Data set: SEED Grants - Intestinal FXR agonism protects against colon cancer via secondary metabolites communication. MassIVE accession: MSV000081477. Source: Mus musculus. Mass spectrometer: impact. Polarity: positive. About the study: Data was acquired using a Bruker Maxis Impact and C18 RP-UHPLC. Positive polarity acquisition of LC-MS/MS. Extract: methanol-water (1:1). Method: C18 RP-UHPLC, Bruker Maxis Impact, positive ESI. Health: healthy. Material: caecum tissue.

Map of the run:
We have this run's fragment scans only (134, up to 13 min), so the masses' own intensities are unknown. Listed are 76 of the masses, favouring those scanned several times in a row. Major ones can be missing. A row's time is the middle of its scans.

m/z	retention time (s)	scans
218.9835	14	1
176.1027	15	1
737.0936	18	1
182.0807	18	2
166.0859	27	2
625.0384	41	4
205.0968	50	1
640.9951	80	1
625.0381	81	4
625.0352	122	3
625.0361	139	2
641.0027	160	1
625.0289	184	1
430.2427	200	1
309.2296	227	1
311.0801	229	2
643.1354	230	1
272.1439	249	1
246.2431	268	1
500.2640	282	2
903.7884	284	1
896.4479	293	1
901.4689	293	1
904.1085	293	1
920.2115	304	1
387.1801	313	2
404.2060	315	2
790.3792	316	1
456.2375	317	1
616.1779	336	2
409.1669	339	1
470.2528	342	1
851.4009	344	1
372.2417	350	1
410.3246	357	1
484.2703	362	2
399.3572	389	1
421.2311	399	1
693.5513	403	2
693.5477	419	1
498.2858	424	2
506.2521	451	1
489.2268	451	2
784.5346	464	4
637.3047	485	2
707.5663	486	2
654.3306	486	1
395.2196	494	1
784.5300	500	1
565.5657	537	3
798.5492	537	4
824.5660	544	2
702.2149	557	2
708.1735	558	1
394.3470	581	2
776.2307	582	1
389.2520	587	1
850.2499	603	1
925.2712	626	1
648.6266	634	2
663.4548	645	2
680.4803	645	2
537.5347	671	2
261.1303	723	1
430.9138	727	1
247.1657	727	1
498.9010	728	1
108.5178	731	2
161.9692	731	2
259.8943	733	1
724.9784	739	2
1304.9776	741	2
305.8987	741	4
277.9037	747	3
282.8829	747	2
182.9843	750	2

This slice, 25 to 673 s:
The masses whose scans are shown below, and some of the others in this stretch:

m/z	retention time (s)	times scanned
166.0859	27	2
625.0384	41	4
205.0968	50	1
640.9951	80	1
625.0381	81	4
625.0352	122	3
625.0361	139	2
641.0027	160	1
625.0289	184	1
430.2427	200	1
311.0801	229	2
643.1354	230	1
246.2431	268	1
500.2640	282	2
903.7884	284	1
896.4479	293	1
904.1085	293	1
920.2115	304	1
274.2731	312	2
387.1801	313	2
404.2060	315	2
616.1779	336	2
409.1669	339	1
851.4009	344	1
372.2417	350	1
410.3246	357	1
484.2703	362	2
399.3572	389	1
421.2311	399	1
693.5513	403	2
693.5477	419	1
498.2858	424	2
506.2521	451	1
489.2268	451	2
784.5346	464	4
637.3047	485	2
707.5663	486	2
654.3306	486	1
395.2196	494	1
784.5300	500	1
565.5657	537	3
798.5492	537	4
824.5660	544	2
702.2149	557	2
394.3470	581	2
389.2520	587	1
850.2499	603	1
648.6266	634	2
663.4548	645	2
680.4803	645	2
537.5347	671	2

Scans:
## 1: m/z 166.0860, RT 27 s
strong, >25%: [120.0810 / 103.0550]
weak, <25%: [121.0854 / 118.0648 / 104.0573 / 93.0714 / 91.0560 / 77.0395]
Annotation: Likely Phenylalanine, NC(Cc1ccccc1)C(=O)O (C9H11NO2, [M+H]+). Likely class: Carboxylic acids and derivatives. This scan alone may not settle the call.
Possible structures for C9H11NO2 [M+H]+ (probability): Phenylalanine, NC(Cc1ccccc1)C(=O)O (0.89); not listed (0.11)
Peaks: 120.0810 = C8H10N+ phenylalanine immonium; 103.0550 = C8H7+ (loss of CH5NO2)

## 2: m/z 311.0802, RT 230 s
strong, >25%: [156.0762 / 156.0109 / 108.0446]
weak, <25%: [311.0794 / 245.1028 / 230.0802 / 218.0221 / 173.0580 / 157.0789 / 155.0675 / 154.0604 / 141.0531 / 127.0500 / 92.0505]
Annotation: Likely Sulfadimethoxine, COc1cc(NS(=O)(=O)c2ccc(N)cc2)nc(OC)n1 (C12H14N4O4S, [M+H]+). Likely class: Benzene and substituted derivatives.
Possible structures for C12H14N4O4S [M+H]+ (probability): Sulfadimethoxine, COc1cc(NS(=O)(=O)c2ccc(N)cc2)nc(OC)n1 (0.79); sulphamoprine, COc1cc(OC)nc(NS(=O)(=O)c2ccc(N)cc2)n1 (0.09); Sulfadoxine, COc1ncnc(NS(=O)(=O)c2ccc(N)cc2)c1OC (0.05); not listed (0.07)
Peaks: 311.0794 = C12H15N4O4S+ (precursor); 245.1028 = C12H13N4O2+ (loss of H2O2S); 218.0221 = C6H8N3O4S+ (loss of C6H7N); 173.0580 = C9H7N3O+•; 156.0762 = C6H10N3O2+ (loss of C6H5NO2S); 156.0109 = C6H6NO2S+ (loss of C6H9N3O2); 154.0604 = C6H8N3O2+ (loss of C6H7NO2S); 127.0500 = C5H7N2O2+ (loss of C7H8N2O2S); 108.0446 = C6H6NO+

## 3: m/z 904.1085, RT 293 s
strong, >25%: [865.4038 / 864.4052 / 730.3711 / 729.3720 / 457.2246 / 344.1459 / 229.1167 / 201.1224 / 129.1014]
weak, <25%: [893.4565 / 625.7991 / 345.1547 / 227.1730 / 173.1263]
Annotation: Not annotated.

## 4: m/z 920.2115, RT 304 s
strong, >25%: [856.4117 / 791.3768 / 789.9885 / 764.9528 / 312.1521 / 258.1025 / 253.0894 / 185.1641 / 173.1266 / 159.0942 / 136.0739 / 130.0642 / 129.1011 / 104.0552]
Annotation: By mass alone: 130.0642 C9H8N+.

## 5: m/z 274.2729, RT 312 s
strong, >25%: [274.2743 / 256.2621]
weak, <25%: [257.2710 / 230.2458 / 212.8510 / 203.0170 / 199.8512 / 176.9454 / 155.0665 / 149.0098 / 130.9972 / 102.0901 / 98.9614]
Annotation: Best ion formula, uncertain: C16H36NO2+.

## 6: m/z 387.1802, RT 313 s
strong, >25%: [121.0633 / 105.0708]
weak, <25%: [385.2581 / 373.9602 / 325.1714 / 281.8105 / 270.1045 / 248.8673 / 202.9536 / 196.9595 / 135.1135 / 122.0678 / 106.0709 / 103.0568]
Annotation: Ion formula C22H27O6+; adduct and structure open. This scan alone may not settle the call.

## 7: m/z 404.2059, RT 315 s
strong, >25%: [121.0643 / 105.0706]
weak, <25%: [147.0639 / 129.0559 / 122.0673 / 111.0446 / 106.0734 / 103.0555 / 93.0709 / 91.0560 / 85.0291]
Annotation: Best ion formula, uncertain: C22H30NO6+. Another ion of the same compound would help confirm this.
Peaks: 121.0643 = C8H9O+; 111.0446 = C6H7O2+; 105.0706 = C8H9+; 85.0291 = C4H5O2+

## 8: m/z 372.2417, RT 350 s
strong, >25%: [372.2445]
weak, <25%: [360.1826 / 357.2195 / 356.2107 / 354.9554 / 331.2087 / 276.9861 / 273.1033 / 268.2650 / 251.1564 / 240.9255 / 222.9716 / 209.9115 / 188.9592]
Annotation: Best ion formula, uncertain: C25H30N3+.

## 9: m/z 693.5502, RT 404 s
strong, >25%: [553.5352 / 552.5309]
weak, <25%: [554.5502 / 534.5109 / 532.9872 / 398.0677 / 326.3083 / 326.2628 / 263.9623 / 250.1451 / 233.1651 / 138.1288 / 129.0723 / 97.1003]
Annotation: Neutral losses: C2H8NO4P to 552.5309. By mass alone: 97.1003 C7H13+.

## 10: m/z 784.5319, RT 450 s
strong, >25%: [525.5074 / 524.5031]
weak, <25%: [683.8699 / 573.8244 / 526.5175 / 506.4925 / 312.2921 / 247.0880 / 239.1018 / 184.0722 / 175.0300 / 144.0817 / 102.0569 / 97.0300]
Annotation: Tentatively the lipid PI-Cer 33:0;O3 (C39H78NO12P, [M+H]+).
Peaks: 526.5175 = C33H68NO3+; 524.5031 = C33H66NO3+; 506.4925 = C33H64NO2+; 184.0722 = C5H15NO4P+

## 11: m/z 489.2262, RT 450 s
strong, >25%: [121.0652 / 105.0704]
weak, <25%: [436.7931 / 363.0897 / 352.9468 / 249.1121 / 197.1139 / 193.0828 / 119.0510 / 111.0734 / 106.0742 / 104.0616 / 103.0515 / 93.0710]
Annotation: Best ion formula, uncertain: C30H33O6+. Another ion of the same compound would help confirm this.
Peaks: 249.1121 = C14H17O4+; 121.0652 = C8H9O+; 105.0704 = C8H9+

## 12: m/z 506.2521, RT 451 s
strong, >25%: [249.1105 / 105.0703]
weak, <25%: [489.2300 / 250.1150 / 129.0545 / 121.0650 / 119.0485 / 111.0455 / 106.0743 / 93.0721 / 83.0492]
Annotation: Tentatively Cc1ccc(C2OCC(C3OC(c4ccc(C)cc4)OC4COC(c5ccc(C)cc5)OC43)O2)cc1 or a related isomer (C30H32O6, [M+NH4]+).
Possible structures for C30H32O6 [M+NH4]+ (probability): Cc1ccc(C2OCC(C3OC(c4ccc(C)cc4)OC4COC(c5ccc(C)cc5)OC43)O2)cc1 (0.19); not listed (0.81)
Peaks: 249.1105 = C14H17O4+; 129.0545 = C6H9O3+; 121.0650 = C8H9O+; 119.0485 = C8H7O+; 105.0703 = C8H9+; 83.0492 = C5H7O+

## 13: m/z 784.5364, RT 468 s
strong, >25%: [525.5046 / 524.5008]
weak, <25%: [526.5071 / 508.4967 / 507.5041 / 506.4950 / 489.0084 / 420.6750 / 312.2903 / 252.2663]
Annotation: C39H79NO12P+; most likely C39H78NO12P as [M+H]+. No structure assigned. Likely class: Sphingolipids. This scan alone may not settle the call.
Peaks: 524.5008 = C33H66NO3+; 506.4950 = C33H64NO2+; 312.2903 = C19H38NO2+

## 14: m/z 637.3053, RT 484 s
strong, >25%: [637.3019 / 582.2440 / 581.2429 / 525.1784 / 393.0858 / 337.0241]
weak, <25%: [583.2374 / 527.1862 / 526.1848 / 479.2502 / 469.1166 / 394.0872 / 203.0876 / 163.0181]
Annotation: Best ion formula, uncertain: C33H51O8P2+.
Possible structures for C33H50O8P2 [M+H]+ (probability): CC(C)(C)c1ccc(OP2(=O)OCC3(CO2)COP(=O)(Oc2ccc(C(C)(C)C)cc2C(C)(C)C)OC3)c(C(C)(C)C)c1 (0.47); not listed (0.53)
Peaks: 637.3019 = C33H51O8P2+ (precursor); 581.2429 = C29H43O8P2+ (loss of C4H8); 525.1784 = C25H35O8P2+ (loss of C8H16); 469.1166 = C21H27O8P2+ (loss of C12H24); 393.0858 = C15H23O8P2+

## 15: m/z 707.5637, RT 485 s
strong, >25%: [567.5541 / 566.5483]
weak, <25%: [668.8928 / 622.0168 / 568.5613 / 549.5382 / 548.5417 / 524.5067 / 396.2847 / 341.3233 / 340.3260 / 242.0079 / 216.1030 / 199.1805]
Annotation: Likely the lipid PE-Cer 36:0;O3 (C38H79N2O7P, [M+H]+).
Peaks: 566.5483 = C36H72NO3+ (loss of C2H8NO4P); 548.5417 = C36H70NO2+; 396.2847 = C19H43NO5P+; 199.1805 = C11H23N2O+

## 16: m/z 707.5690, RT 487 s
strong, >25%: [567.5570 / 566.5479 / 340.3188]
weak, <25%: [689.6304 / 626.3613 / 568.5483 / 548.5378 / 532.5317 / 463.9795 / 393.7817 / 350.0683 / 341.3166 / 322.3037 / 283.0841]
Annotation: Tentatively the lipid PE-Cer 36:0;O3 (C38H79N2O7P, [M+H]+).
Peaks: 566.5479 = C36H72NO3+ (loss of C2H8NO4P); 548.5378 = C36H70NO2+; 341.3166 = C20H41N2O2+; 340.3188 = C21H42NO2+

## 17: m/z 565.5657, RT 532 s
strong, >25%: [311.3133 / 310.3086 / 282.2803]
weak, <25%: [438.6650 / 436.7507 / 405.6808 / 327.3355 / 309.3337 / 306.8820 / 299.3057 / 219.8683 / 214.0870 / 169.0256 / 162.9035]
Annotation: Ion formula C36H73N2O2+; adduct and structure open. This scan alone may not settle the call.

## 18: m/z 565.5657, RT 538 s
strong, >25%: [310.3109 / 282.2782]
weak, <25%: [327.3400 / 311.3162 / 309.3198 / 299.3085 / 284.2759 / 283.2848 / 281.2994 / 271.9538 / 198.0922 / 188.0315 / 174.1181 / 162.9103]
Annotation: [M+H]+ of C36H72N2O2; probably N-[2-(hexadecanoylamino)ethyl]octadecanamide, CCCCCCCCCCCCCCCCCC(=O)NCCNC(=O)CCCCCCCCCCCCCCC or a near isomer. This scan alone may not settle the call.
Peaks: 310.3109 = C20H40NO+; 282.2782 = C18H36NO+

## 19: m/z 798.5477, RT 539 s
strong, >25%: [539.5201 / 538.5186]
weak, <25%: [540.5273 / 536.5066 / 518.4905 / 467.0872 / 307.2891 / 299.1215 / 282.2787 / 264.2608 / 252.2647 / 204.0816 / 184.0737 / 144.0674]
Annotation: Likely the lipid PI-Cer 34:0;O3 (C40H80NO12P, [M+H]+).
Peaks: 538.5186 = C34H68NO3+; 518.4905 = C34H64NO2+; 282.2787 = C18H36NO+; 184.0737 = C5H15NO4P+

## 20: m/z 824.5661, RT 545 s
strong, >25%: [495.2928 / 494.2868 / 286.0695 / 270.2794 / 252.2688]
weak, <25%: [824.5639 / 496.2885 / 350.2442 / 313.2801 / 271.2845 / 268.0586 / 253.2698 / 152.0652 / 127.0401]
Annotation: Tentatively the lipid PI-Cer 36:1;O3 (C42H82NO12P, [M+H]+).
Peaks: 824.5639 = C42H83NO12P+ (precursor); 494.2868 = C23H45NO8P+; 350.2442 = C17H37NO4P+; 270.2794 = C17H36NO+; 252.2688 = C17H34N+

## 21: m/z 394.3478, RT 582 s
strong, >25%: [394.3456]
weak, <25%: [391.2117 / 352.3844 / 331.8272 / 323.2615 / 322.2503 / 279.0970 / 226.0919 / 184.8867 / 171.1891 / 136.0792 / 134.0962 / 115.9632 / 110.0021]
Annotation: Ion formula C28H44N+; adduct and structure open. This scan alone may not settle the call.

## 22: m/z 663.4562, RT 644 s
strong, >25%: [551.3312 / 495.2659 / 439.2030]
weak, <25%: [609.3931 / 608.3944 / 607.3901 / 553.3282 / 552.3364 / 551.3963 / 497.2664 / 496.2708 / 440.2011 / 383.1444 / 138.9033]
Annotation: Neutral formula C42H63O4P ([M+H]+); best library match Tris(2,4-di-tert-butylphenyl)phosphate, SMILES CC(C)(C)c1ccc(OP(=O)(Oc2ccc(C(C)(C)C)cc2C(C)(C)C)Oc2ccc(C(C)(C)C)cc2C(C)(C)C)c(C(C)(C)C)c1. (Organic acids and derivatives / Organic phosphoric acids and derivatives).
Peaks: 607.3901 = C38H56O4P+ (loss of C4H8); 495.2659 = C30H40O4P+ (loss of C12H24); 439.2030 = C26H32O4P+

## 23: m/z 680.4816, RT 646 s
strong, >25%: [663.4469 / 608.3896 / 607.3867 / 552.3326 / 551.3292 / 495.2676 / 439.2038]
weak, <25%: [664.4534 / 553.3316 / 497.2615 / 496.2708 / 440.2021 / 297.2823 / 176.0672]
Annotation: Comes out with scan 22, and the two masses fit one molecule, C42H63O4P, as [M+H]+ there and [M+NH4]+ here. Likely Tris(2,4-di-tert-butylphenyl)phosphate, CC(C)(C)c1ccc(OP(=O)(Oc2ccc(C(C)(C)C)cc2C(C)(C)C)Oc2ccc(C(C)(C)C)cc2C(C)(C)C)c(C(C)(C)C)c1 (C42H63O4P, [M+NH4]+). Likely class: Organic phosphoric acids and derivatives.
Possible structures for C42H63O4P [M+NH4]+ (probability): Tris(2,4-di-tert-butylphenyl)phosphate, CC(C)(C)c1ccc(OP(=O)(Oc2ccc(C(C)(C)C)cc2C(C)(C)C)Oc2ccc(C(C)(C)C)cc2C(C)(C)C)c(C(C)(C)C)c1 (0.82); not listed (0.18)
Peaks: 551.3292 = C34H48O4P+ (loss of C8H19N); 495.2676 = C30H40O4P+ (loss of C12H27N); 439.2038 = C26H32O4P+

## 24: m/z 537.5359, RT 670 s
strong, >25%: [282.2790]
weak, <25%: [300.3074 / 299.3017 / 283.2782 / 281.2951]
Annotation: C34H69N2O2+; most likely C34H68N2O2 as [M+H]+. No structure assigned. This scan alone may not settle the call.
Possible structures for C34H68N2O2 [M+H]+ (probability): N-[2-(hexadecanoylamino)ethyl]hexadecanamide, CCCCCCCCCCCCCCCC(=O)NCCNC(=O)CCCCCCCCCCCCCCC (0.45); not listed (0.55)
Peaks: 282.2790 = C18H36NO+; 281.2951 = C18H37N2+

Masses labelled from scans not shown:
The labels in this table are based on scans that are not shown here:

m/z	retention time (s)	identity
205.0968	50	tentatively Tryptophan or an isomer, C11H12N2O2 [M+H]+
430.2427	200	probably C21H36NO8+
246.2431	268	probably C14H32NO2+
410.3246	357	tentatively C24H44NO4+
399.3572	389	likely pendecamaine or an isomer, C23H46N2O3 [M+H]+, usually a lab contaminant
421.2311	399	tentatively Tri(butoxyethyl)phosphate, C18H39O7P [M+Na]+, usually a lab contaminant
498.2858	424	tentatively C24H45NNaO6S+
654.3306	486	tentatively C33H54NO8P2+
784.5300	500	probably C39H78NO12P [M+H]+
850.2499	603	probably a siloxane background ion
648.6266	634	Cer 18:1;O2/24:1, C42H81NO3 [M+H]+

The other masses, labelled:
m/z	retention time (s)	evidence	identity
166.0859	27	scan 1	likely Phenylalanine, C9H11NO2 [M+H]+
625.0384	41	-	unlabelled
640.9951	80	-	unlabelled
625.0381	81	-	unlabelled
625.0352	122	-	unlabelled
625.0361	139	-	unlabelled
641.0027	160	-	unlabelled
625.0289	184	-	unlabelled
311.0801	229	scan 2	likely Sulfadimethoxine, C12H14N4O4S [M+H]+, often an added standard
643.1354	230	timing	probably [2M+Na]+ of the molecule that gives 311.0801 (likely Sulfadimethoxine), often an added standard
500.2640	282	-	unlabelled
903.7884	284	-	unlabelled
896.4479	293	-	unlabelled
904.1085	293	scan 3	unlabelled
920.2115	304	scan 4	unlabelled
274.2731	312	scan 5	tentatively C16H36NO2+
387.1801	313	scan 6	probably C22H27O6+
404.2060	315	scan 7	tentatively C22H30NO6+
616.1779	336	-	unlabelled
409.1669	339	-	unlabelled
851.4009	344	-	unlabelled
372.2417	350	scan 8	tentatively C25H30N3+
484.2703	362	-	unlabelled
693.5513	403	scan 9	unlabelled
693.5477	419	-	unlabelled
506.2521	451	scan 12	tentatively Cc1ccc(C2OCC(C3OC(c4ccc(C)cc4)OC4COC(c5ccc(C)cc5)OC43)O2)cc1 or an isomer, C30H32O6 [M+NH4]+, usually a lab contaminant
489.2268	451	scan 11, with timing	probably [M+H]+ of the molecule that gives 506.2521 (C30H32O6), usually a lab contaminant
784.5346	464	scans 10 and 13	tentatively PI-Cer 33:0;O3, C39H78NO12P [M+H]+
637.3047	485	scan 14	tentatively C33H51O8P2+
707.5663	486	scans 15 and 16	likely PE-Cer 36:0;O3, C38H79N2O7P [M+H]+
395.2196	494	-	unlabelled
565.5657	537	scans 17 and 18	likely N-[2-(hexadecanoylamino)ethyl]octadecanamide or an isomer, C36H72N2O2 [M+H]+, usually a lab contaminant
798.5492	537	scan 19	likely PI-Cer 34:0;O3, C40H80NO12P [M+H]+
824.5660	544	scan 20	tentatively PI-Cer 36:1;O3, C42H82NO12P [M+H]+
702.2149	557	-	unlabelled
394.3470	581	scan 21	probably C28H44N+
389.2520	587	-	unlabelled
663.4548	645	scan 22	putatively Tris(2,4-di-tert-butylphenyl)phosphate, C42H63O4P [M+H]+, usually a lab contaminant
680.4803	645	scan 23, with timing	probably [M+NH4]+ of the molecule that gives 663.4548 (putatively Tris(2,4-di-tert-butylphenyl)phosphate), usually a lab contaminant
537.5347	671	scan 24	probably C34H68N2O2 [M+H]+

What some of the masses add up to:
- At 229 s, 2 masses probably come from one molecule, likely Sulfadimethoxine (C12H14N4O4S), often an added standard: 311.0801 [M+H]+ and 643.1354 [2M+Na]+.
- At 451 s, 2 masses probably come from one molecule, tentatively Cc1ccc(C2OCC(C3OC(c4ccc(C)cc4)OC4COC(c5ccc(C)cc5)OC43)O2)cc1 or an isomer (C30H32O6), usually a lab contaminant: 506.2521 [M+NH4]+ and 489.2268 [M+H]+.
- At 645 s, 2 masses probably come from one molecule, putatively Tris(2,4-di-tert-butylphenyl)phosphate (C42H63O4P), usually a lab contaminant: 663.4548 [M+H]+ and 680.4803 [M+NH4]+.